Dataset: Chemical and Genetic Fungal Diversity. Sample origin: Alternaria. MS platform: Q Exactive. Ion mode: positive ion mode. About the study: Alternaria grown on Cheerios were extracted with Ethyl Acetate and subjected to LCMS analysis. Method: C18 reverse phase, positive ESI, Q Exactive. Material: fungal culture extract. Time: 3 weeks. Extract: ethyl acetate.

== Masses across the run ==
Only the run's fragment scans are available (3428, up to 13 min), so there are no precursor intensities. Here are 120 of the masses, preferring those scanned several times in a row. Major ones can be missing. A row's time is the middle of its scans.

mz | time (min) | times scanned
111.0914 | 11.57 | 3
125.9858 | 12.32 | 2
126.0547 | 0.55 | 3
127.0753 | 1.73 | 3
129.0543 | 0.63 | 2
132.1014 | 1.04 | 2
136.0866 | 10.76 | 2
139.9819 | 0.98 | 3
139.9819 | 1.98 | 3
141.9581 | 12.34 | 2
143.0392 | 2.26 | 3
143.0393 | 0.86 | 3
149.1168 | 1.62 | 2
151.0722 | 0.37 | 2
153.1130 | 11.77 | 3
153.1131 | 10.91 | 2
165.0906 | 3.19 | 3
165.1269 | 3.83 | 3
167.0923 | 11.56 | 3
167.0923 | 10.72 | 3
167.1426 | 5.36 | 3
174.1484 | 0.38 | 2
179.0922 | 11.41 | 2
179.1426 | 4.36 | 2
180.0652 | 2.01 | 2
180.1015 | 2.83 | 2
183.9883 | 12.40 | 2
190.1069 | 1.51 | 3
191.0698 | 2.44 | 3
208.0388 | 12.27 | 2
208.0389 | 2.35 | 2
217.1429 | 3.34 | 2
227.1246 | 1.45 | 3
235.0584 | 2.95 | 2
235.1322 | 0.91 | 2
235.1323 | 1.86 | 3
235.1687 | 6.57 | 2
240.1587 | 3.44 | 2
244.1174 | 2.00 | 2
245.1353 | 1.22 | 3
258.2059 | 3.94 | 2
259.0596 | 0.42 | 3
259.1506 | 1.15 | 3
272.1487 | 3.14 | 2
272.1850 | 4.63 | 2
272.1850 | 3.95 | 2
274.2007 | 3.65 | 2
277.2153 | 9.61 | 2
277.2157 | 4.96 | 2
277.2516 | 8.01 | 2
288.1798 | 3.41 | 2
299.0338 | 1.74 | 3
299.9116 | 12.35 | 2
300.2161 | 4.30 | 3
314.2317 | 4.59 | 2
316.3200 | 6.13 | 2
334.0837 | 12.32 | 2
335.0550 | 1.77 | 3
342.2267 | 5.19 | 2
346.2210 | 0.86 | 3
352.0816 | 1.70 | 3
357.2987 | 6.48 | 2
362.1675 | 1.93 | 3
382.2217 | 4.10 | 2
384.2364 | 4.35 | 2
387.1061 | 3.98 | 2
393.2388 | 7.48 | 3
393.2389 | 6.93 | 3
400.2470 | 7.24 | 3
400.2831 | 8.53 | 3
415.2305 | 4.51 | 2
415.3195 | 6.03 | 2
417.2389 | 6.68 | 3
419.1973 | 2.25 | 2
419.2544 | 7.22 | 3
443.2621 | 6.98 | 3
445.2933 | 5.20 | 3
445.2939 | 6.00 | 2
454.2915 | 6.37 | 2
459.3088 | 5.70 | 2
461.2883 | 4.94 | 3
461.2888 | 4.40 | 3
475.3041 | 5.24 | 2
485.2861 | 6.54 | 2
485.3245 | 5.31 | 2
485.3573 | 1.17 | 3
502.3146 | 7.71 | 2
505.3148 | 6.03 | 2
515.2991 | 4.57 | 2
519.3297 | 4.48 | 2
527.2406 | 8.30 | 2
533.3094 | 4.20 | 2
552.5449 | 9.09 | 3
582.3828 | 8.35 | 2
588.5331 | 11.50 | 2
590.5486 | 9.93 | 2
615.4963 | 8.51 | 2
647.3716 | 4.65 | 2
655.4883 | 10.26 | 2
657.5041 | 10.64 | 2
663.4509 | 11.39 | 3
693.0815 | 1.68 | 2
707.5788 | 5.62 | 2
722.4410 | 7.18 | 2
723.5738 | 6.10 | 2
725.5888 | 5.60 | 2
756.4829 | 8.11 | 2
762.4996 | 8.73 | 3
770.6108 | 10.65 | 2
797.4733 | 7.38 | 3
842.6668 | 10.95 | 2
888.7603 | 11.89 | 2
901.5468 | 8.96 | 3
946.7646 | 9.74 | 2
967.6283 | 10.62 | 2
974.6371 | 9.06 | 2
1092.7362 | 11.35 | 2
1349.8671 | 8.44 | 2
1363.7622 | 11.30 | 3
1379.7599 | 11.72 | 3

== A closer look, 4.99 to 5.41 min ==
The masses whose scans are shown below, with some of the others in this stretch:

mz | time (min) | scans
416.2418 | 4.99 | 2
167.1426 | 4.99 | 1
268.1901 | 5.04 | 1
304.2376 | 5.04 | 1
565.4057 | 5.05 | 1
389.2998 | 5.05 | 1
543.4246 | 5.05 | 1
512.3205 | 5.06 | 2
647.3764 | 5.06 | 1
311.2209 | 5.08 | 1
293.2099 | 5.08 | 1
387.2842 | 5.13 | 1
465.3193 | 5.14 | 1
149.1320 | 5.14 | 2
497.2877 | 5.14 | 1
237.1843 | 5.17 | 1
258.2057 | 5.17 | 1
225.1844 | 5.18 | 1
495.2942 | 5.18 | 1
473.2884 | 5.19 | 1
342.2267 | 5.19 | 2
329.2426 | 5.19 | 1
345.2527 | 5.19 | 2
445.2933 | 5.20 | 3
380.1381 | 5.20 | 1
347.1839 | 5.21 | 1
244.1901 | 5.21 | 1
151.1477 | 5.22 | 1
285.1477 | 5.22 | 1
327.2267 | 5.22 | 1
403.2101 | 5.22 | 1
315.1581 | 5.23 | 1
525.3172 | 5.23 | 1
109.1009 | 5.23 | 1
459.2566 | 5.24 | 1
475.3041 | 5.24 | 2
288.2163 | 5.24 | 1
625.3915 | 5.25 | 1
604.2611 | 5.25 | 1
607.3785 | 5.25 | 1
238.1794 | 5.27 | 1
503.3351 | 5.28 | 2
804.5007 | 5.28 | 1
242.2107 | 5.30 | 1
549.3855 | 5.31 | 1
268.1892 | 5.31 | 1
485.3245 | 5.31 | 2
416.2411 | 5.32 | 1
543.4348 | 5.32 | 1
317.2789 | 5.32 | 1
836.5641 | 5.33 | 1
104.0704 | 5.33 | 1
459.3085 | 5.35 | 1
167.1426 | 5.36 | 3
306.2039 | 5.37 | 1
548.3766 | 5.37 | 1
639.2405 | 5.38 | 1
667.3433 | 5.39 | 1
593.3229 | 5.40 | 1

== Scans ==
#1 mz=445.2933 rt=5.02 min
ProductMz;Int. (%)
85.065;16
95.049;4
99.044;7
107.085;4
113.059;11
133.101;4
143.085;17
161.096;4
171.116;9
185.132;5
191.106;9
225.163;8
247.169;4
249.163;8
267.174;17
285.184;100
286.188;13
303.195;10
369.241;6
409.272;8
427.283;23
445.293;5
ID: Ion formula C27H41O5+; adduct and structure open.
Fragment ions:
- 445.293: C27H41O5+ (precursor)
- 427.283: C27H39O4+ loss of H2O
- 409.272: C27H37O3+ loss of 2 H2O
- 369.241: C24H33O3+ loss of C3H8O2
- 303.195: C19H27O3+
- 285.184: C19H25O2+
- 267.174: C19H23O+
- 247.169: C16H23O2+
- 225.163: C17H21+
- 191.106: C12H15O2+
- 185.132: C14H17+
- 171.116: C13H15+
- 161.096: C11H13O+
- 143.085: C11H11+
- 133.101: C10H13+
- 113.059: C6H9O2+
- 107.085: C8H11+
- 99.044: C5H7O2+
- 95.049: C6H7O+
- 85.065: C5H9O+

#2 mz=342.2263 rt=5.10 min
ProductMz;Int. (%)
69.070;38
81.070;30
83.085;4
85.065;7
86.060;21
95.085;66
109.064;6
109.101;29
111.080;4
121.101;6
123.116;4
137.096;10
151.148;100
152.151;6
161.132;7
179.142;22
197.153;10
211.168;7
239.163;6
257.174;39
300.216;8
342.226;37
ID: Ion formula C18H32NO5+; adduct and structure open.
Fragment ions:
- 342.226: C18H32NO5+ (precursor)
- 300.216: C16H30NO4+ loss of C2H2O
- 257.174: C14H25O4+ loss of C4H7NO
- 239.163: C14H23O3+
- 211.168: C13H23O2+
- 197.153: C12H21O2+
- 179.142: C12H19O+
- 161.132: C12H17+
- 151.148: C11H19+
- 137.096: C9H13O+
- 111.080: C7H11O+
- 109.101: C8H13+
- 109.064: C7H9O+
- 95.085: C7H11+
- 86.060: C4H8NO+
- 85.065: C5H9O+
- 83.085: C6H11+
- 81.070: C6H9+
- 69.070: C5H9+

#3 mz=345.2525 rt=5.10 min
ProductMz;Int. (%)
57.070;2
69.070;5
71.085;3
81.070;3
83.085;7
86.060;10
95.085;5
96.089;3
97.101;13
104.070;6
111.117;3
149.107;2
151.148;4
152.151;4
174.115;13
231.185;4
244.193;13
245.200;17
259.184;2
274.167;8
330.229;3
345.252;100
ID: Likely formula C21H32N2O2 ([M+H]+, ion C21H33N2O2+).
Fragment ions:
- 345.252: C21H33N2O2+ (precursor)
- 330.229: C20H30N2O2+•
- 274.167: C16H22N2O2+•
- 245.200: C16H25N2+
- 244.193: C16H24N2+•
- 231.185: C15H23N2+
- 174.115: C11H14N2+•
- 151.148: C11H19+
- 149.107: C9H13N2+
- 111.117: C8H15+
- 104.070: C4H10NO2+
- 97.101: C7H13+
- 95.085: C7H11+
- 86.060: C4H8NO+
- 83.085: C6H11+
- 81.070: C6H9+
- 71.085: C5H11+
- 69.070: C5H9+
- 57.070: C4H9+

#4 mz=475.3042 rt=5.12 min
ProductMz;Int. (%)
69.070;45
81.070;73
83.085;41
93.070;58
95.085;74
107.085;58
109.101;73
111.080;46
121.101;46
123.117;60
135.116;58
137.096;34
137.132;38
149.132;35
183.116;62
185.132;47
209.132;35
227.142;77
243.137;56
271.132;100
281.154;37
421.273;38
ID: Ion formula C28H43O6+; adduct and structure open.
Fragment ions:
- 421.273: C28H37O3+ loss of 3 H2O
- 271.132: C17H19O3+
- 243.137: C16H19O2+
- 227.142: C16H19O+
- 209.132: C16H17+
- 185.132: C14H17+
- 183.116: C14H15+
- 149.132: C11H17+
- 137.132: C10H17+
- 137.096: C9H13O+
- 135.116: C10H15+
- 111.080: C7H11O+
- 109.101: C8H13+
- 107.085: C8H11+
- 95.085: C7H11+
- 93.070: C7H9+
- 83.085: C6H11+
- 81.070: C6H9+
- 69.070: C5H9+

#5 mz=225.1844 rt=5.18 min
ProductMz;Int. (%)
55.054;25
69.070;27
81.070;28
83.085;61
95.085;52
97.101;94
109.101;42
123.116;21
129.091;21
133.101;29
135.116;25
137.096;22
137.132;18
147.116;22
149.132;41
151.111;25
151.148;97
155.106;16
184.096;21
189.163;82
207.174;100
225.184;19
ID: Ion formula C14H25O2+; adduct and structure open.
Fragment ions:
- 225.184: C14H25O2+ (precursor)
- 207.174: C14H23O+ loss of H2O
- 189.163: C14H21+ loss of 2 H2O
- 155.106: C9H15O2+ loss of C5H10
- 151.148: C11H19+ loss of C3H6O2
- 151.111: C10H15O+ loss of C4H10O
- 149.132: C11H17+ loss of C3H8O2
- 147.116: C11H15+
- 137.132: C10H17+ loss of C4H8O2
- 137.096: C9H13O+ loss of C5H12O
- 135.116: C10H15+ loss of C4H10O2
- 129.091: C7H13O2+ loss of C7H12
- 109.101: C8H13+
- 97.101: C7H13+
- 95.085: C7H11+
- 83.085: C6H11+
- 81.070: C6H9+
- 69.070: C5H9+
- 55.054: C4H7+

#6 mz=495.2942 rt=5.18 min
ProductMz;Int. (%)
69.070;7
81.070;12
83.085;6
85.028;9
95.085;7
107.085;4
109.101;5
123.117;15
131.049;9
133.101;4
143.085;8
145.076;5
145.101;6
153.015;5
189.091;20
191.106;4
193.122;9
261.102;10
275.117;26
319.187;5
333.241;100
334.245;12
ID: Tentative composition C27H43O8+. This ion alone may not settle the call.
Fragment ions:
- 333.241: C21H33O3+
- 193.122: C12H17O2+
- 191.106: C12H15O2+
- 189.091: C12H13O2+
- 145.101: C11H13+
- 143.085: C11H11+
- 133.101: C10H13+
- 131.049: C9H7O+
- 109.101: C8H13+
- 107.085: C8H11+
- 95.085: C7H11+
- 85.028: C4H5O2+
- 83.085: C6H11+
- 81.070: C6H9+
- 69.070: C5H9+

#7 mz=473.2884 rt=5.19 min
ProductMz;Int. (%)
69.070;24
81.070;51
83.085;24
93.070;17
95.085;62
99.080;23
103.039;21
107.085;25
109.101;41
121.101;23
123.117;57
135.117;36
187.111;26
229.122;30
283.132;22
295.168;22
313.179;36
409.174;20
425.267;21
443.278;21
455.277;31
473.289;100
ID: Ion formula C28H41O6+; adduct and structure open.
Fragment ions:
- 473.289: C28H41O6+ (precursor)
- 455.277: C28H39O5+ loss of H2O
- 443.278: C27H39O5+ loss of CH2O
- 425.267: C27H37O4+ loss of CH4O2
- 313.179: C20H25O3+
- 295.168: C20H23O2+
- 283.132: C18H19O3+
- 229.122: C15H17O2+
- 187.111: C13H15O+
- 135.117: C10H15+
- 109.101: C8H13+
- 107.085: C8H11+
- 103.039: C4H7O3+
- 99.080: C6H11O+
- 95.085: C7H11+
- 93.070: C7H9+
- 83.085: C6H11+
- 81.070: C6H9+
- 69.070: C5H9+

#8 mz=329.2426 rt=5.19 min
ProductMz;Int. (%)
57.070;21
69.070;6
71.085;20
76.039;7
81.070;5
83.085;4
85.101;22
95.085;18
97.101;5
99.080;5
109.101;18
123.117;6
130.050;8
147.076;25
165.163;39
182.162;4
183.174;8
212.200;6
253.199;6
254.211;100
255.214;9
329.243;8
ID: Ion formula C17H33N2O4+; adduct and structure open. Class: Carboxylic acids and derivatives.
Fragment ions:
- 329.243: C17H33N2O4+ (precursor)
- 254.211: C15H28NO2+ loss of C2H5NO2
- 212.200: C13H26NO+
- 183.174: C12H23O+
- 165.163: C12H21+
- 147.076: C5H11N2O3+
- 130.050: C5H8NO3+
- 109.101: C8H13+
- 99.080: C6H11O+
- 97.101: C7H13+
- 95.085: C7H11+
- 85.101: C6H13+
- 81.070: C6H9+
- 76.039: C2H6NO2+
- 71.085: C5H11+
- 69.070: C5H9+
- 57.070: C4H9+

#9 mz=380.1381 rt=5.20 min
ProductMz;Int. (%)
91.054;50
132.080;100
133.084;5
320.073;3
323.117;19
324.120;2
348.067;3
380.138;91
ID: Likely Benzomalvin B, CN1C(=O)c2ccccc2-n2c(nc3ccccc3c2=O)C1=Cc1ccccc1 (C24H17N3O2, [M+H]+). Class: Pyrimidodiazepines.
Structure candidates for C24H17N3O2 [M+H]+, most likely first:
- 0.73 Benzomalvin B, CN1C(=O)c2ccccc2-n2c(nc3ccccc3c2=O)C1=Cc1ccccc1
- 0.27 not listed
Fragment ions:
- 380.138: C24H18N3O2+ (precursor)
- 323.117: C22H15N2O+ loss of C2H3NO
- 132.080: C9H10N+
- 91.054: C7H7+ benzyl/tropylium

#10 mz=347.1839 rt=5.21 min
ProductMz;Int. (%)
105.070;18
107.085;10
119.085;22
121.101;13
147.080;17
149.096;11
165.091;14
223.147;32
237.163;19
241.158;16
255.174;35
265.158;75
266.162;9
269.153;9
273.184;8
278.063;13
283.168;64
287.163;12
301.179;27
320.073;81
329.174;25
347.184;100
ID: Likely formula C20H26O5 ([M+H]+, ion C20H27O5+).
Fragment ions:
- 347.184: C20H27O5+ (precursor)
- 329.174: C20H25O4+ loss of H2O
- 301.179: C19H25O3+ loss of CH2O2
- 287.163: C18H23O3+ loss of C2H4O2
- 283.168: C19H23O2+ loss of CH2O2 + H2O
- 273.184: C18H25O2+ loss of C2H2O3
- 269.153: C18H21O2+ loss of C2H6O3
- 265.158: C19H21O+
- 255.174: C18H23O+ loss of C2H4O4
- 241.158: C17H21O+
- 237.163: C18H21+
- 223.147: C17H19+
- 165.091: C10H13O2+
- 149.096: C10H13O+
- 147.080: C10H11O+
- 119.085: C9H11+
- 107.085: C8H11+
- 105.070: C8H9+

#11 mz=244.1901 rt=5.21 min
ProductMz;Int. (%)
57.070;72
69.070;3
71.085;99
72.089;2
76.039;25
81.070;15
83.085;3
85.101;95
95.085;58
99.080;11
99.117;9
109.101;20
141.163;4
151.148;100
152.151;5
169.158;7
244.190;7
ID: Ion formula C13H26NO3+; adduct and structure open. Class: Carboxylic acids and derivatives.
Fragment ions:
- 244.190: C13H26NO3+ (precursor)
- 169.158: C11H21O+ loss of C2H5NO2
- 151.148: C11H19+ loss of C2H7NO3
- 141.163: C10H21+
- 109.101: C8H13+
- 99.117: C7H15+
- 99.080: C6H11O+
- 95.085: C7H11+
- 85.101: C6H13+
- 81.070: C6H9+
- 76.039: C2H6NO2+
- 71.085: C5H11+
- 57.070: C4H9+

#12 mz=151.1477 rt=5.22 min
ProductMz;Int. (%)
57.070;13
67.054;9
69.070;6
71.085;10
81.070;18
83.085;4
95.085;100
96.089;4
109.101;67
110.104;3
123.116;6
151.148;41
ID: Ion formula C11H19+; adduct and structure open.
Fragment ions:
- 151.148: C11H19+ (precursor)
- 109.101: C8H13+ loss of C3H6
- 95.085: C7H11+ loss of C4H8
- 81.070: C6H9+ loss of C5H10
- 71.085: C5H11+ loss of C6H8
- 69.070: C5H9+ loss of C6H10
- 67.054: C5H7+ loss of C6H12
- 57.070: C4H9+ loss of C7H10

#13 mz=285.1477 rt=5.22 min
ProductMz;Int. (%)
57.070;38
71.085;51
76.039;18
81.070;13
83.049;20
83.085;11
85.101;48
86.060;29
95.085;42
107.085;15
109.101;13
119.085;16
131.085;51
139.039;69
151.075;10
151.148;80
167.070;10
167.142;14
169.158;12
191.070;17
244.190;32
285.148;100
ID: Ion formula C18H21O3+; adduct and structure open.
Fragment ions:
- 285.148: C18H21O3+ (precursor)
- 191.070: C11H11O3+ loss of C7H10
- 167.070: C9H11O3+
- 151.075: C9H11O2+
- 139.039: C7H7O3+
- 131.085: C10H11+
- 119.085: C9H11+
- 109.101: C8H13+
- 107.085: C8H11+
- 95.085: C7H11+
- 85.101: C6H13+
- 83.085: C6H11+
- 83.049: C5H7O+
- 81.070: C6H9+
- 71.085: C5H11+
- 57.070: C4H9+

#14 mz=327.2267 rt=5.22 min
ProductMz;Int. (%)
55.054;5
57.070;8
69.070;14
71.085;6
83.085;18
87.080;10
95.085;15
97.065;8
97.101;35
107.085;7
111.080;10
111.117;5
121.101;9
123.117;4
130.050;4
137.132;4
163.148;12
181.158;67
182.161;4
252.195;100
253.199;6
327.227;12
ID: Ion formula C17H31N2O4+; adduct and structure open.
Fragment ions:
- 327.227: C17H31N2O4+ (precursor)
- 252.195: C15H26NO2+ loss of C2H5NO2
- 181.158: C12H21O+
- 163.148: C12H19+
- 130.050: C5H8NO3+
- 111.117: C8H15+
- 111.080: C7H11O+
- 107.085: C8H11+
- 97.101: C7H13+
- 97.065: C6H9O+
- 95.085: C7H11+
- 87.080: C5H11O+
- 83.085: C6H11+
- 71.085: C5H11+
- 69.070: C5H9+
- 57.070: C4H9+
- 55.054: C4H7+

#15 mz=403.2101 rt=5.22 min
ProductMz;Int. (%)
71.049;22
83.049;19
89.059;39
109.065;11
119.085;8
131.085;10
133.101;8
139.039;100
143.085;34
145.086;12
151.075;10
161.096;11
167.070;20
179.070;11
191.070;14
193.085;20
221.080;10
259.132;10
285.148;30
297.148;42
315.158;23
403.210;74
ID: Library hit: Citreoviridin; C23H30O6; [M+H]+; COc1cc(=O)oc(C=CC=CC=CC(C)=CC2(C)OC(C)C(C)(O)C2O)c1C. Ambiguous: Citreoviridin 1b (COc1cc(C=CC=CC=CC(C)=CC2(C)OC(C)C(C)(O)C2O)oc(=O)c1C) fits too.
Fragment ions:
- 403.210: C23H31O6+ (precursor)
- 315.158: C19H23O4+ loss of C4H8O2
- 297.148: C19H21O3+
- 285.148: C18H21O3+
- 259.132: C16H19O3+
- 221.080: C12H13O4+
- 193.085: C11H13O3+
- 191.070: C11H11O3+
- 179.070: C10H11O3+
- 167.070: C9H11O3+
- 161.096: C11H13O+
- 151.075: C9H11O2+
- 145.086: C7H13O3+
- 143.085: C11H11+
- 139.039: C7H7O3+
- 133.101: C10H13+
- 131.085: C10H11+
- 119.085: C9H11+
- 109.065: C7H9O+
- 83.049: C5H7O+
- 71.049: C4H7O+

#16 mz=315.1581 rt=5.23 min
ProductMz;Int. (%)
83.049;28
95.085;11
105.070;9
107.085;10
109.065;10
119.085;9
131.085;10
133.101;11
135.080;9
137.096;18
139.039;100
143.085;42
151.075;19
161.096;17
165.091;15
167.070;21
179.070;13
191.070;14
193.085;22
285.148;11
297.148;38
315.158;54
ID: Ion formula C19H23O4+; adduct and structure open.
Fragment ions:
- 315.158: C19H23O4+ (precursor)
- 297.148: C19H21O3+ loss of H2O
- 285.148: C18H21O3+ loss of CH2O
- 193.085: C11H13O3+
- 191.070: C11H11O3+
- 179.070: C10H11O3+
- 167.070: C9H11O3+
- 165.091: C10H13O2+
- 161.096: C11H13O+
- 151.075: C9H11O2+
- 143.085: C11H11+
- 139.039: C7H7O3+
- 137.096: C9H13O+
- 135.080: C9H11O+
- 133.101: C10H13+
- 131.085: C10H11+
- 119.085: C9H11+
- 109.065: C7H9O+
- 107.085: C8H11+
- 105.070: C8H9+
- 95.085: C7H11+
- 83.049: C5H7O+

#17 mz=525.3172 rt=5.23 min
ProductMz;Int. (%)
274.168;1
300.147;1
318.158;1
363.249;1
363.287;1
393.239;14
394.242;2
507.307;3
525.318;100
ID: Ion formula C30H46NaO6+; adduct and structure open.
Fragment ions:
- 525.318: C30H46NaO6+ (precursor)
- 507.307: C30H44NaO5+ loss of H2O
- 393.239: C24H34NaO3+
- 363.249: C20H36NaO4+

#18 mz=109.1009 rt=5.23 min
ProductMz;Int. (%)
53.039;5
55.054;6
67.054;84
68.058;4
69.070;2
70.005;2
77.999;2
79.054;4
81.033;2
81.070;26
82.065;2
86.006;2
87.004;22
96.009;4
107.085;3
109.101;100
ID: Ion formula C8H13+; adduct and structure open.
Fragment ions:
- 109.101: C8H13+ (precursor)
- 81.070: C6H9+ loss of C2H4
- 79.054: C6H7+ loss of C2H6
- 67.054: C5H7+ loss of C3H6
- 55.054: C4H7+ loss of C4H6
- 53.039: C4H5+ loss of C4H8

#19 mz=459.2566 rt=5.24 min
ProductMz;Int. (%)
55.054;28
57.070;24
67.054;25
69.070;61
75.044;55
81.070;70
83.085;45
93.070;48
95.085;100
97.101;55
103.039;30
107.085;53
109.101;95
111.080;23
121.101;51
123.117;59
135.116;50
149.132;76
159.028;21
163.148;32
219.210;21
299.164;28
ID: Formula candidates: C23H39O9+, score 0.85. Assuming C23H39O9+: peaks explained: 219.210 C16H27+, 163.148 C12H19+, 159.028 C6H7O5+, 149.132 C11H17+, 135.116 C10H15+, 111.080 C7H11O+, 109.101 C8H13+, 107.085 C8H11+, 103.039 C4H7O3+, 97.101 C7H13+, 95.085 C7H11+, 93.070 C7H9+, 83.085 C6H11+, 81.070 C6H9+, 75.044 C3H7O2+, 69.070 C5H9+, 67.054 C5H7+, 57.070 C4H9+, 55.054 C4H7+. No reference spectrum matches.

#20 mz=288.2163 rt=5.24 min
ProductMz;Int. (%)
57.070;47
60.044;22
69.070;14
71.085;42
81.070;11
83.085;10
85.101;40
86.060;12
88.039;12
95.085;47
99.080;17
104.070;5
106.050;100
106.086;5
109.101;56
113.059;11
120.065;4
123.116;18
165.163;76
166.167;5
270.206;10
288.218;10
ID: Ion formula C15H30NO4+; adduct and structure open.
Fragment ions:
- 288.218: C15H30NO4+ (precursor)
- 270.206: C15H28NO3+ loss of H2O
- 165.163: C12H21+
- 120.065: C4H10NO3+
- 113.059: C6H9O2+
- 109.101: C8H13+
- 106.086: C4H12NO2+
- 106.050: C3H8NO3+
- 104.070: C4H10NO2+
- 99.080: C6H11O+
- 95.085: C7H11+
- 88.039: C3H6NO2+
- 86.060: C4H8NO+
- 85.101: C6H13+
- 83.085: C6H11+
- 81.070: C6H9+
- 71.085: C5H11+
- 69.070: C5H9+
- 60.044: C2H6NO+
- 57.070: C4H9+

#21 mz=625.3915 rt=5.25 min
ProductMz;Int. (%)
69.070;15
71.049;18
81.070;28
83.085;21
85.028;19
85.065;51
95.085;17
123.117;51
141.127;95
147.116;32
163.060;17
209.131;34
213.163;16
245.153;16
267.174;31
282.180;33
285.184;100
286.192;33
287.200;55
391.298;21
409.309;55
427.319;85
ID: Fragments with one fitting formula: 163.060 C6H11O5+, 147.116 C11H15+, 141.127 C9H17O+, 95.085 C7H11+, 85.065 C5H9O+, 85.028 C4H5O2+, 83.085 C6H11+, 81.070 C6H9+, 71.049 C4H7O+, 69.070 C5H9+. Possible markers: 163.060 (hexose oxonium). No formula scored well. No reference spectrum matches.

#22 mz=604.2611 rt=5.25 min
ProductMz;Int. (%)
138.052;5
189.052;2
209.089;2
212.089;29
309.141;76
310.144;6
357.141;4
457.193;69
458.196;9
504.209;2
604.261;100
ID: Likely formula C31H39N3O8 ([M+Na]+, ion C31H39N3NaO8+).
Fragment ions:
- 604.261: C31H39N3NaO8+ (precursor)
- 457.193: C22H30N2NaO7+
- 357.141: C17H22N2NaO5+
- 309.141: C13H22N2NaO5+
- 212.089: C8H15NNaO4+
- 138.052: C5H9NNaO2+

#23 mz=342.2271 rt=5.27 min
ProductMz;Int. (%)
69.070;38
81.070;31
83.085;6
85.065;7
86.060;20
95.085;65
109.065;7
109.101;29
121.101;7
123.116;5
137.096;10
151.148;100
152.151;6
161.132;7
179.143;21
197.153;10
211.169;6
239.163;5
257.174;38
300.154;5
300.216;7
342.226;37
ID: Ion formula C18H32NO5+; adduct and structure open.
Fragment ions:
- 342.226: C18H32NO5+ (precursor)
- 300.216: C16H30NO4+ loss of C2H2O
- 257.174: C14H25O4+ loss of C4H7NO
- 239.163: C14H23O3+
- 211.169: C13H23O2+
- 197.153: C12H21O2+
- 179.143: C12H19O+
- 161.132: C12H17+
- 151.148: C11H19+
- 137.096: C9H13O+
- 109.101: C8H13+
- 109.065: C7H9O+
- 95.085: C7H11+
- 86.060: C4H8NO+
- 85.065: C5H9O+
- 83.085: C6H11+
- 81.070: C6H9+
- 69.070: C5H9+

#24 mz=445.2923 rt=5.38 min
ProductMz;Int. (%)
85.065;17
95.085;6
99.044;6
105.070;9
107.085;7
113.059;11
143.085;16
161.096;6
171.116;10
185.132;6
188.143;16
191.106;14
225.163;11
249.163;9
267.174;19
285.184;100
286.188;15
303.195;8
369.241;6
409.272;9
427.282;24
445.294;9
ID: Likely formula C27H40O5 ([M+H]+, ion C27H41O5+).
Fragment ions:
- 445.294: C27H41O5+ (precursor)
- 427.282: C27H39O4+ loss of H2O
- 409.272: C27H37O3+ loss of 2 H2O
- 369.241: C24H33O3+ loss of C3H8O2
- 303.195: C19H27O3+
- 285.184: C19H25O2+
- 267.174: C19H23O+
- 225.163: C17H21+
- 191.106: C12H15O2+
- 185.132: C14H17+
- 171.116: C13H15+
- 161.096: C11H13O+
- 143.085: C11H11+
- 113.059: C6H9O2+
- 107.085: C8H11+
- 105.070: C8H9+
- 99.044: C5H7O2+
- 95.085: C7H11+
- 85.065: C5H9O+

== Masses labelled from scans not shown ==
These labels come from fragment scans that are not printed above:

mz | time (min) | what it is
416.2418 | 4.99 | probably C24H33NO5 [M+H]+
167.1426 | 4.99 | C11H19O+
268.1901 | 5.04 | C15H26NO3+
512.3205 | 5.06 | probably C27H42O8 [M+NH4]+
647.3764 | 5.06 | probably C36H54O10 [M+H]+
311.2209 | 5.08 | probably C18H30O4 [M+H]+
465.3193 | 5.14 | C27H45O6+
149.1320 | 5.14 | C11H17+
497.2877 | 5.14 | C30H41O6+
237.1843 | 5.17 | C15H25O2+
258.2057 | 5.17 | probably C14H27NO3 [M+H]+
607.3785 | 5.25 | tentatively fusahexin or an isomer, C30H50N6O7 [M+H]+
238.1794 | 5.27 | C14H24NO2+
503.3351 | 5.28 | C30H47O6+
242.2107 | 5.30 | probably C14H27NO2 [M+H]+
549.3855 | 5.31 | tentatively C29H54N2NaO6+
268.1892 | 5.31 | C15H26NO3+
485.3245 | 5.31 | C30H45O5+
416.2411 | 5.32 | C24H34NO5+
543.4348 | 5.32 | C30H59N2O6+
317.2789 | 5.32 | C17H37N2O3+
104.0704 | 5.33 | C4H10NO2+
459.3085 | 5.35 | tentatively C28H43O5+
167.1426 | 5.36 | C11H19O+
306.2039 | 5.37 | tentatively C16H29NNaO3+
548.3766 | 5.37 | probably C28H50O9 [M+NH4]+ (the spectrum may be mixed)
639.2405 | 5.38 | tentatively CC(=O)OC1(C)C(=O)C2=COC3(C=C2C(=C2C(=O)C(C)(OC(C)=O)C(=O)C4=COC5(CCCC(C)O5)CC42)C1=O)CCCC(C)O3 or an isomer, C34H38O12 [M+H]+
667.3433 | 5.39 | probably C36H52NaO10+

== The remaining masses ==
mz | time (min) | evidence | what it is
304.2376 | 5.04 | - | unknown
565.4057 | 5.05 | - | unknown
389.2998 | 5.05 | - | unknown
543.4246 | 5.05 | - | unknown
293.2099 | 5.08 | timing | probably [M+H-H2O]+ of the molecule that gives 311.2209 (C18H30O4)
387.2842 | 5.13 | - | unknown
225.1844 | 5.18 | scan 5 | C14H25O2+
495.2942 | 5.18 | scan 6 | tentatively C27H43O8+
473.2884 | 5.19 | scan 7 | C28H41O6+
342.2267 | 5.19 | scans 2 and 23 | C18H32NO5+
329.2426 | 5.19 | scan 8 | C17H33N2O4+
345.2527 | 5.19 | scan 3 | probably C21H32N2O2 [M+H]+
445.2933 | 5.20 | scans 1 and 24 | probably C27H40O5 [M+H]+
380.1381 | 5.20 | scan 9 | likely Benzomalvin B, C24H17N3O2 [M+H]+
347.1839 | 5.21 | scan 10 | probably C20H26O5 [M+H]+
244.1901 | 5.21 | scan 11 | C13H26NO3+
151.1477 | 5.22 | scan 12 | C11H19+
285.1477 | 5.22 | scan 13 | C18H21O3+
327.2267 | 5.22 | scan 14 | C17H31N2O4+
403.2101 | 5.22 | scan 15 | putatively Citreoviridin or an isomer, C23H30O6 [M+H]+
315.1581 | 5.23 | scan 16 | C19H23O4+
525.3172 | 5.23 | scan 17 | C30H46NaO6+
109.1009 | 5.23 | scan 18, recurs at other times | C8H13+ (perhaps background, or a peak's tail)
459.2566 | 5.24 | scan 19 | unknown
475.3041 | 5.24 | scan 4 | C28H43O6+
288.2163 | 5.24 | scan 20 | C15H30NO4+
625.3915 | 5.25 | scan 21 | unknown
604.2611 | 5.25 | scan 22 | probably C31H39N3O8 [M+Na]+
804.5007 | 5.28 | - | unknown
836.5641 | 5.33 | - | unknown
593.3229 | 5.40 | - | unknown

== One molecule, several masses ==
- At 5.08 min, 2 masses probably come from one molecule, C18H30O4: 311.2209 [M+H]+ and 293.2099 [M+H-H2O]+.